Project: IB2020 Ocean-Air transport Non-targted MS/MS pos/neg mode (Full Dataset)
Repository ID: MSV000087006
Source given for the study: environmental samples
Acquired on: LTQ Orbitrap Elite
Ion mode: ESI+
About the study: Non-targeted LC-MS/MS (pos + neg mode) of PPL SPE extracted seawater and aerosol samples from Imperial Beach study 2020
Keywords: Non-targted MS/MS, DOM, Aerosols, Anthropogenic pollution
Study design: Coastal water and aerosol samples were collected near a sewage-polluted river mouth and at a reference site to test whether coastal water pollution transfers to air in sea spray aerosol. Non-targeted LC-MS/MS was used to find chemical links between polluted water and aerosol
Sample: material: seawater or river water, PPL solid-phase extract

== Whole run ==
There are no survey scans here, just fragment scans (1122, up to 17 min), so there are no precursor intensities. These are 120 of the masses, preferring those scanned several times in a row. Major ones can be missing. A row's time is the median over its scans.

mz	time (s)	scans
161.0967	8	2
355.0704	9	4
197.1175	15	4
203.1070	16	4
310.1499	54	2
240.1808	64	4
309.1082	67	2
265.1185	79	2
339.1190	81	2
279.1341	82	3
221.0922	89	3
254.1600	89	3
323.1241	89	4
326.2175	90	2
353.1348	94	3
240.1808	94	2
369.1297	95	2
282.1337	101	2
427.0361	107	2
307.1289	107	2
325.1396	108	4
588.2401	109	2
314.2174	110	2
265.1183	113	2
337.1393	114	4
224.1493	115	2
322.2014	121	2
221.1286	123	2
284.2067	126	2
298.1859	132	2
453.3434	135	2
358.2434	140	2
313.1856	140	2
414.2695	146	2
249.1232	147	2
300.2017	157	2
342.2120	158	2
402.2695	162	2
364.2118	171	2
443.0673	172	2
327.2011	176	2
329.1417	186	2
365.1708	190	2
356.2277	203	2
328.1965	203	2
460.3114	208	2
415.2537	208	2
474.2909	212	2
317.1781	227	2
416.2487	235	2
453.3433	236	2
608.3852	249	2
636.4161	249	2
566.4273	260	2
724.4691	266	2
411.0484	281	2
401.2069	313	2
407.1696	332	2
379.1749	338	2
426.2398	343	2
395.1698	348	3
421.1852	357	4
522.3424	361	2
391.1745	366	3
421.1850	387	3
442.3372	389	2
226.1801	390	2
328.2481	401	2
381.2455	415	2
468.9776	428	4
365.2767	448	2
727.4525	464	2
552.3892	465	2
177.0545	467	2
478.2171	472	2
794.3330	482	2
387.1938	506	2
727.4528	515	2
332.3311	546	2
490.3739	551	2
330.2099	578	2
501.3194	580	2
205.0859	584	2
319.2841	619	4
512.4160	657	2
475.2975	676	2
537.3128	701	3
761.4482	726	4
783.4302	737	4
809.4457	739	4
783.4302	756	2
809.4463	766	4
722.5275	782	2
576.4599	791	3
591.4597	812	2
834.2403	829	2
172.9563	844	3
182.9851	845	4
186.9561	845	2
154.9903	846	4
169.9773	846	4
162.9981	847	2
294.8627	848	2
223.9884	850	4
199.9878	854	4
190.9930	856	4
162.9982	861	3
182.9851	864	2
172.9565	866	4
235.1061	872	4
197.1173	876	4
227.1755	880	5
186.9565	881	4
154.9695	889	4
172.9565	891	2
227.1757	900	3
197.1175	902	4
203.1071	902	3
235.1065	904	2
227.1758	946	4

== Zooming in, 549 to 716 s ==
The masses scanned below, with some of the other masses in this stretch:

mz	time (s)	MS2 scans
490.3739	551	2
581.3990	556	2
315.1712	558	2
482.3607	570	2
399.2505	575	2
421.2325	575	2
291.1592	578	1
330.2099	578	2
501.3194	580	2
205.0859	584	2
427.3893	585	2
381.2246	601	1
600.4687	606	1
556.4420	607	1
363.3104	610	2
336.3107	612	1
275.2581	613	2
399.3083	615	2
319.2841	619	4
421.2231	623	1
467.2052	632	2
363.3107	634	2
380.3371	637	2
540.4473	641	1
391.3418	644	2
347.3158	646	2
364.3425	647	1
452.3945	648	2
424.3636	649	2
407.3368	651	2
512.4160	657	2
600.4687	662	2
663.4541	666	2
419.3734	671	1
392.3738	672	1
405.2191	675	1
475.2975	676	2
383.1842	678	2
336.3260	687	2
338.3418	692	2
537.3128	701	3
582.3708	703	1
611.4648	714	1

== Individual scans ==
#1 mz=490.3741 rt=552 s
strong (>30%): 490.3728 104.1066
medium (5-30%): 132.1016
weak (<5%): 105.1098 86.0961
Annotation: Likely LDGCC 16:0, CCCCCCCCCCCCCCCC(=O)OCC(O)COC(OCC[N+](C)(C)C)C(=O)[O-] or a close isomer (C26H51NO7, [M+H]+). Estimated probability 0.84.
Peaks: 104.1066 C5H14NO+ | 132.1016 C6H14NO2+ | 490.3728 C26H52NO7+ (precursor)

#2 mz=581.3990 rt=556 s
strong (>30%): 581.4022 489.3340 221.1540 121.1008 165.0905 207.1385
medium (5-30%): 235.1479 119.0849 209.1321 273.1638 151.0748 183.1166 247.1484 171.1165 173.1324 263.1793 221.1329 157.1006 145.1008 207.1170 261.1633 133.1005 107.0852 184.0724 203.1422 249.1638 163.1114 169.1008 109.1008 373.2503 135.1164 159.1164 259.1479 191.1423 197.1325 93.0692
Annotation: Low-mass fragments fit 171.1165 C13H15+, 169.1008 C13H13+, 165.0905 C10H13O2+, 163.1114 C11H15O+, 159.1164 C12H15+, 157.1006 C12H13+, 151.0748 C9H11O2+, 145.1008 C11H13+, 135.1164 C10H15+, 133.1005 C10H13+, 121.1008 C9H13+, 119.0849 C9H11+, 109.1008 C8H13+, 107.0852 C8H11+, 93.0692 C7H9+. Formula: undetermined. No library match.

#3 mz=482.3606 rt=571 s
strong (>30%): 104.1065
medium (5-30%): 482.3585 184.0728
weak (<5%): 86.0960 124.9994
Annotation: Likely the lipid LPC O-16:0 (C24H52NO6P, [M+H]+). Estimated probability 0.84.
Peaks: 86.0960 C5H12N+ | 104.1065 C5H14NO+ | 184.0728 C5H15NO4P+ | 482.3585 C24H53NO6P+ (precursor)

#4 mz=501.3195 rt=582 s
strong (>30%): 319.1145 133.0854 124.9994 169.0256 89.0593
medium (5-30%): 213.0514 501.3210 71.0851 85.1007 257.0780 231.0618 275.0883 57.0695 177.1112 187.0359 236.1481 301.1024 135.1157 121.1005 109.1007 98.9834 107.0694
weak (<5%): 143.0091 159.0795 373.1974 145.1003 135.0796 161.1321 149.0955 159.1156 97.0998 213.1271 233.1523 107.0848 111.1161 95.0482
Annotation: Tentatively CCCCCCCCCCCCCOCCOCCOCCOCCOCCOP(=O)(O)O or a related isomer (C23H49O9P, [M+H]+). Estimated probability 0.50. Likely class: Organic phosphoric acids and derivatives.
Peaks: 57.0695 C4H9+ | 71.0851 C5H11+ | 85.1007 C6H13+ | 89.0593 C4H9O2+ | 98.9834 H4O4P+ | 107.0694 C4H11O3+ | 109.1007 C8H13+ | 121.1005 C9H13+ | 124.9994 C2H6O4P+ | 133.0854 C6H13O3+ | 135.0796 C9H11O+ | 135.1157 C10H15+ | 143.0091 C2H8O5P+ | 145.1003 C11H13+ | 159.0795 C11H11O+ | 161.1321 C12H17+ | 169.0256 C4H10O5P+ | 177.1112 C8H17O4+ | 187.0359 C4H12O6P+ | 213.0514 C6H14O6P+ | 231.0618 C6H16O7P+ | 257.0780 C8H18O7P+ | 275.0883 C8H20O8P+ | 301.1024 C10H22O8P+ | 319.1145 C10H24O9P+ (C13H26 lost) | 373.1974 C15H34O8P+ (C8H16O lost) | 501.3210 C23H50O9P+ (precursor)
Candidates for C23H49O9P [M+H]+, with the chance of each: CCCCCCCCCCCCCOCCOCCOCCOCCOCCOP(=O)(O)O: 0.21 | other: 0.79

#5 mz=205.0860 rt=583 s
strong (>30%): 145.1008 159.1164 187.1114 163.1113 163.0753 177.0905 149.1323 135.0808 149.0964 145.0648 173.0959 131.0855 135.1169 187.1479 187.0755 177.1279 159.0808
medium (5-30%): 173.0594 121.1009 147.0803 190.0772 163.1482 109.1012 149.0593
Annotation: Composition C12H13O3+; not identified further. Possibly formed in the source.

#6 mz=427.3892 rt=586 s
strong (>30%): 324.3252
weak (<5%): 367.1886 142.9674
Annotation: Ion C25H51N2O3+, likely [M+H]+ of C25H50N2O3; structure open. Estimated probability 0.85.
Peaks: 324.3252 C21H42NO+ (C4H9NO2 lost)
Candidates for C25H50N2O3 [M+H]+, with the chance of each: carboxymethyl-dimethyl-[3-(octadecanoylamino)propyl]azanium, CCCCCCCCCCCCCCCCCC(=O)NCCC[N+](C)(C)CC(=O)[O-]: 0.37 | CC(C)CCCCCCCCCCCCCCC(=O)NCCC[N+](C)(C)CC(=O)[O-]: 0.06 | other: 0.57

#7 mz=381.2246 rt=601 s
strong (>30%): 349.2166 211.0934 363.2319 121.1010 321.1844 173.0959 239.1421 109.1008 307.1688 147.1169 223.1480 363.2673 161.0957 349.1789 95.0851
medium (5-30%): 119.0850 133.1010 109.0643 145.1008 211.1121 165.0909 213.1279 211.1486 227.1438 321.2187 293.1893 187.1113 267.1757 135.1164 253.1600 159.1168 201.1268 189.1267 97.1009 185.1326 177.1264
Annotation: Low-mass fragments fit 145.1008 C11H13+, 135.1164 C10H15+, 133.1010 C10H13+, 121.1010 C9H13+, 119.0850 C9H11+, 109.1008 C8H13+, 109.0643 C7H9O+, 97.1009 C7H13+, 95.0851 C7H11+. Formula: undetermined. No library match.

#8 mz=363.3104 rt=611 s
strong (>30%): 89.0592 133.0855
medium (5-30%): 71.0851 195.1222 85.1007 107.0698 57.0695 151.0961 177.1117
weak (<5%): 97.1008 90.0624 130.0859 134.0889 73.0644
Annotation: Tentatively 3,6,9,12-Tetraoxatetracosan-1-ol, CCCCCCCCCCCCOCCOCCOCCOCCO or a related isomer (C20H42O5, [M+H]+). Estimated probability 0.66. Likely class: Organooxygen compounds.
Peaks: 57.0695 C4H9+ | 71.0851 C5H11+ | 85.1007 C6H13+ | 107.0698 C4H11O3+ | 151.0961 C6H15O4+ | 195.1222 C8H19O5+ (C12H24 lost)

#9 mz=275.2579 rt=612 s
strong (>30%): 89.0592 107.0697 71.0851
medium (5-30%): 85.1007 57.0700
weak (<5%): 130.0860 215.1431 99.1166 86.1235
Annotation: Likely 2-(2-dodecoxyethoxy)ethanol, CCCCCCCCCCCCOCCOCCO or a close isomer (C16H34O3, [M+H]+). Estimated probability 0.70. Likely class: Organooxygen compounds.
Peaks: 57.0700 C4H9+ | 71.0851 C5H11+ | 85.1007 C6H13+ (C10H22O3 lost) | 107.0697 C4H11O3+ (C12H24 lost)

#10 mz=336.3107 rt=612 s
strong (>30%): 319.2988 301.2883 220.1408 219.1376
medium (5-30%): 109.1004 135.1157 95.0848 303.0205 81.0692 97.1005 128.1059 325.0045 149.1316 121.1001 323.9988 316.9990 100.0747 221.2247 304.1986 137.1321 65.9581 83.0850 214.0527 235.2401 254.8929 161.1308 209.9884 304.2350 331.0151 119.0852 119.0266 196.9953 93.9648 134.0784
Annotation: Ion formula probably C18H42NO4+. Another ion of the same compound would help confirm this.

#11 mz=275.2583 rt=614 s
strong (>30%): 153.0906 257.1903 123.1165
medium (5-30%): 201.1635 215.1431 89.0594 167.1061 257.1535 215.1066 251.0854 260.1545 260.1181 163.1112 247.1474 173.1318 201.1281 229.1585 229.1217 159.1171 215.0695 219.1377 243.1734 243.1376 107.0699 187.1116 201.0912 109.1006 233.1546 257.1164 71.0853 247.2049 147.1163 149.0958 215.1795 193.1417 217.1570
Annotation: Composition C16H35O3+; not identified further. This scan alone may not settle the call.

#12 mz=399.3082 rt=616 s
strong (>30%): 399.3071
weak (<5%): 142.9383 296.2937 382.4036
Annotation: Composition C21H44NaO5+; not identified further. Another ion of the same compound would help confirm this.

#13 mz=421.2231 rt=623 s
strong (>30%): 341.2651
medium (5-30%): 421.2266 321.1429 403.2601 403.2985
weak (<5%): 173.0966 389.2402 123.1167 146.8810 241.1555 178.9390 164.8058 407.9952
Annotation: Tentatively 2-[2-(2-dodecoxyethoxy)ethoxy]ethyl hydrogen sulfate, CCCCCCCCCCCCOCCOCCOCCOS(=O)(=O)O or a related isomer (C18H38O7S, [M+Na]+). This scan alone may not settle the call. Estimated probability 0.68.
Peaks: 341.2651 C18H38NaO4+ (SO3 lost)

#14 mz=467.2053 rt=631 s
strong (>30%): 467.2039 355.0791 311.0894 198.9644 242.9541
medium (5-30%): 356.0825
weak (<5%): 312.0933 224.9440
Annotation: Candidate ion formulas, none certain: C19H35N2O9S+, score 0.53. If C19H35N2O9S+: fragments: 355.0791 C11H19N2O9S+, 311.0894 C10H19N2O7S+, 242.9541 C3H3N2O9S+, 198.9644 C2H3N2O7S+. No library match.

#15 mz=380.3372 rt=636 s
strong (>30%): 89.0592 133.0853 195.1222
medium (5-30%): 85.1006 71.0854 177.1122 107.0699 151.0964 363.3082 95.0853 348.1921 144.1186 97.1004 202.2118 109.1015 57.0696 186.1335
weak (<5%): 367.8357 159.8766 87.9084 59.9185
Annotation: Tentatively 3,6,9,12-Tetraoxatetracosan-1-ol, CCCCCCCCCCCCOCCOCCOCCOCCO or a related isomer (C20H42O5, [M+NH4]+). Estimated probability 0.69. Likely class: Organooxygen compounds.
Peaks: 57.0696 C4H9+ | 71.0854 C5H11+ | 85.1006 C6H13+ | 95.0853 C7H11+ | 97.1004 C7H13+ | 107.0699 C4H11O3+ | 109.1015 C8H13+ | 151.0964 C6H15O4+ | 195.1222 C8H19O5+ (C12H27N lost) | 363.3082 C20H43O5+ (NH3 lost)

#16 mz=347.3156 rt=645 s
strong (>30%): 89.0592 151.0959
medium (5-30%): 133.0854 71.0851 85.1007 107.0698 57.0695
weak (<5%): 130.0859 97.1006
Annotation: Likely 2-[2-(2-tetradecoxyethoxy)ethoxy]ethanol, CCCCCCCCCCCCCCOCCOCCOCCO or a close isomer (C20H42O4, [M+H]+). Estimated probability 0.71. Likely class: Organooxygen compounds.
Peaks: 57.0695 C4H9+ | 71.0851 C5H11+ | 85.1007 C6H13+ | 107.0698 C4H11O3+ | 151.0959 C6H15O4+ (C14H28 lost)

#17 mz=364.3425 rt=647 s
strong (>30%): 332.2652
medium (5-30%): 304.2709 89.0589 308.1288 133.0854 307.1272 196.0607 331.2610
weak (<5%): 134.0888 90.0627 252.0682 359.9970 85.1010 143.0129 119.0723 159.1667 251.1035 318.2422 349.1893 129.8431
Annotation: Comes out with scan 16, and the two masses fit one molecule, C20H42O4, as [M+H]+ there and [M+NH4]+ here. The ion is then C20H46NO4+.

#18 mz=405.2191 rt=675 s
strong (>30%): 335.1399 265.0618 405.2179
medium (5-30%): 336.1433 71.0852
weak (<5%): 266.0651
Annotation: Ion C23H34O4P+, likely [M+H]+ of C23H33O4P; structure open. Estimated probability 0.87. Likely class: Organic phosphoric acids and derivatives.
Peaks: 71.0852 C5H11+ | 265.0618 C13H14O4P+ (C10H20 lost) | 335.1399 C18H24O4P+ (C5H10 lost) | 405.2179 C23H34O4P+ (precursor)
Candidates for C23H33O4P [M+H]+, with the chance of each: CCC(C)(C)c1ccc(OP(=O)(OC)Oc2ccc(C(C)(C)CC)cc2)cc1 (in silico): 0.17 | other: 0.83

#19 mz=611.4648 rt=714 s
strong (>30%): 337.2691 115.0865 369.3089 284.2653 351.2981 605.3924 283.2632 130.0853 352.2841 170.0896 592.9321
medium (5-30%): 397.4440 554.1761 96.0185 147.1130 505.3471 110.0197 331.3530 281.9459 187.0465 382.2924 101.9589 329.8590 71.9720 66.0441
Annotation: Low-mass fragments fit 130.0853 C6H12NO2+, 115.0865 C5H11N2O+, 96.0185 C3H2N3O+. Formula: undetermined. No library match.

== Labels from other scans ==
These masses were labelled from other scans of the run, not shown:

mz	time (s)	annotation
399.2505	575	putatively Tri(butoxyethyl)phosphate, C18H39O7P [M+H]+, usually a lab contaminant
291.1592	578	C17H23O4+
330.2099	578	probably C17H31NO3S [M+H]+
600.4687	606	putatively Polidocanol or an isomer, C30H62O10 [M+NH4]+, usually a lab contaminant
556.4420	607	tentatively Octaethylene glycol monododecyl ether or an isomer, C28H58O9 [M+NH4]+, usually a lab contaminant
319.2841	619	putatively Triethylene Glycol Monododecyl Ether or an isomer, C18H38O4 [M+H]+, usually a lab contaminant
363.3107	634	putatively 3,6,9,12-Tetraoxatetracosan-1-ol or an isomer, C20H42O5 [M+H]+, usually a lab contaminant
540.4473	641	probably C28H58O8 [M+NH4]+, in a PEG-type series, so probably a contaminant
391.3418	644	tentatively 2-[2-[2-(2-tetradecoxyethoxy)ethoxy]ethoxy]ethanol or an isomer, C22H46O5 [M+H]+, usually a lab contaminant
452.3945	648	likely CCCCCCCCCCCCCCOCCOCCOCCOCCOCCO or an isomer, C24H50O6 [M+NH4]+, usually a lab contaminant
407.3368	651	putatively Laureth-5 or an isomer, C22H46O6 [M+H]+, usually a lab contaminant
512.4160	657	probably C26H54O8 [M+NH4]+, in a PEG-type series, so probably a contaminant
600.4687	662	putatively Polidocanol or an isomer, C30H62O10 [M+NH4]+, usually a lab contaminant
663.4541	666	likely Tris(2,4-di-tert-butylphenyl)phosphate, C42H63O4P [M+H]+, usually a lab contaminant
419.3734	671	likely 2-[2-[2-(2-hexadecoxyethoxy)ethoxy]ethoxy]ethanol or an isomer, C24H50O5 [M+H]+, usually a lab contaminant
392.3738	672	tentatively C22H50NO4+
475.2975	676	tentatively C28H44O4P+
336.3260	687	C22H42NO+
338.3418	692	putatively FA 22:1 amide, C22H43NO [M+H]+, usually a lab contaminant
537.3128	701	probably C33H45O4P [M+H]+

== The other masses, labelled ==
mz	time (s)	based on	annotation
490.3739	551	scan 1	likely LDGCC 16:0 or an isomer, C26H51NO7 [M+H]+
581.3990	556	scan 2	no label
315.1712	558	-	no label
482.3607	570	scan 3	likely LPC O-16:0, C24H52NO6P [M+H]+
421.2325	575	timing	probably [M+Na]+ of the molecule that gives 399.2505 (putatively Tri(butoxyethyl)phosphate), usually a lab contaminant
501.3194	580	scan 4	tentatively CCCCCCCCCCCCCOCCOCCOCCOCCOCCOP(=O)(O)O or an isomer, C23H49O9P [M+H]+, usually a lab contaminant
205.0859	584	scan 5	probably C12H13O3+
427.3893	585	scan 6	probably C25H50N2O3 [M+H]+
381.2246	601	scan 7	no label
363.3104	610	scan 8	tentatively 3,6,9,12-Tetraoxatetracosan-1-ol or an isomer, C20H42O5 [M+H]+, usually a lab contaminant
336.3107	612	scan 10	tentatively C18H42NO4+, in a PEG-type series, so probably a contaminant
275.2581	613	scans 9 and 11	likely 2-(2-dodecoxyethoxy)ethanol or an isomer, C16H34O3 [M+H]+, usually a lab contaminant
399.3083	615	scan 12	probably C21H44NaO5+
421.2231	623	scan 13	tentatively 2-[2-(2-dodecoxyethoxy)ethoxy]ethyl hydrogen sulfate or an isomer, C18H38O7S [M+Na]+, usually a lab contaminant
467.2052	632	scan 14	no label
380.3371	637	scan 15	tentatively 3,6,9,12-Tetraoxatetracosan-1-ol or an isomer, C20H42O5 [M+NH4]+, usually a lab contaminant
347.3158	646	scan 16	likely 2-[2-(2-tetradecoxyethoxy)ethoxy]ethanol or an isomer, C20H42O4 [M+H]+, usually a lab contaminant
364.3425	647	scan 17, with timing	probably [M+NH4]+ of the molecule that gives 347.3158 (likely 2-[2-(2-tetradecoxyethoxy)ethoxy]ethanol or an isomer), usually a lab contaminant
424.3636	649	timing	probably [M+NH4]+ of the molecule that gives 407.3368 (putatively Laureth-5 or an isomer), usually a lab contaminant
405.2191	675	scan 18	probably C23H33O4P [M+H]+
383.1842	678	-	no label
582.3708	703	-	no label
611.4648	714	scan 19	no label

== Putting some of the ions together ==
- At 575 s, 2 masses probably come from one molecule, putatively Tri(butoxyethyl)phosphate (C18H39O7P), usually a lab contaminant: 399.2505 [M+H]+ and 421.2325 [M+Na]+.
- At 646 s, 2 masses probably come from one molecule, likely 2-[2-(2-tetradecoxyethoxy)ethoxy]ethanol or an isomer (C20H42O4), usually a lab contaminant: 347.3158 [M+H]+ and 364.3425 [M+NH4]+.
- At 651 s, 2 masses probably come from one molecule, putatively Laureth-5 or an isomer (C22H46O6), usually a lab contaminant: 407.3368 [M+H]+ and 424.3636 [M+NH4]+.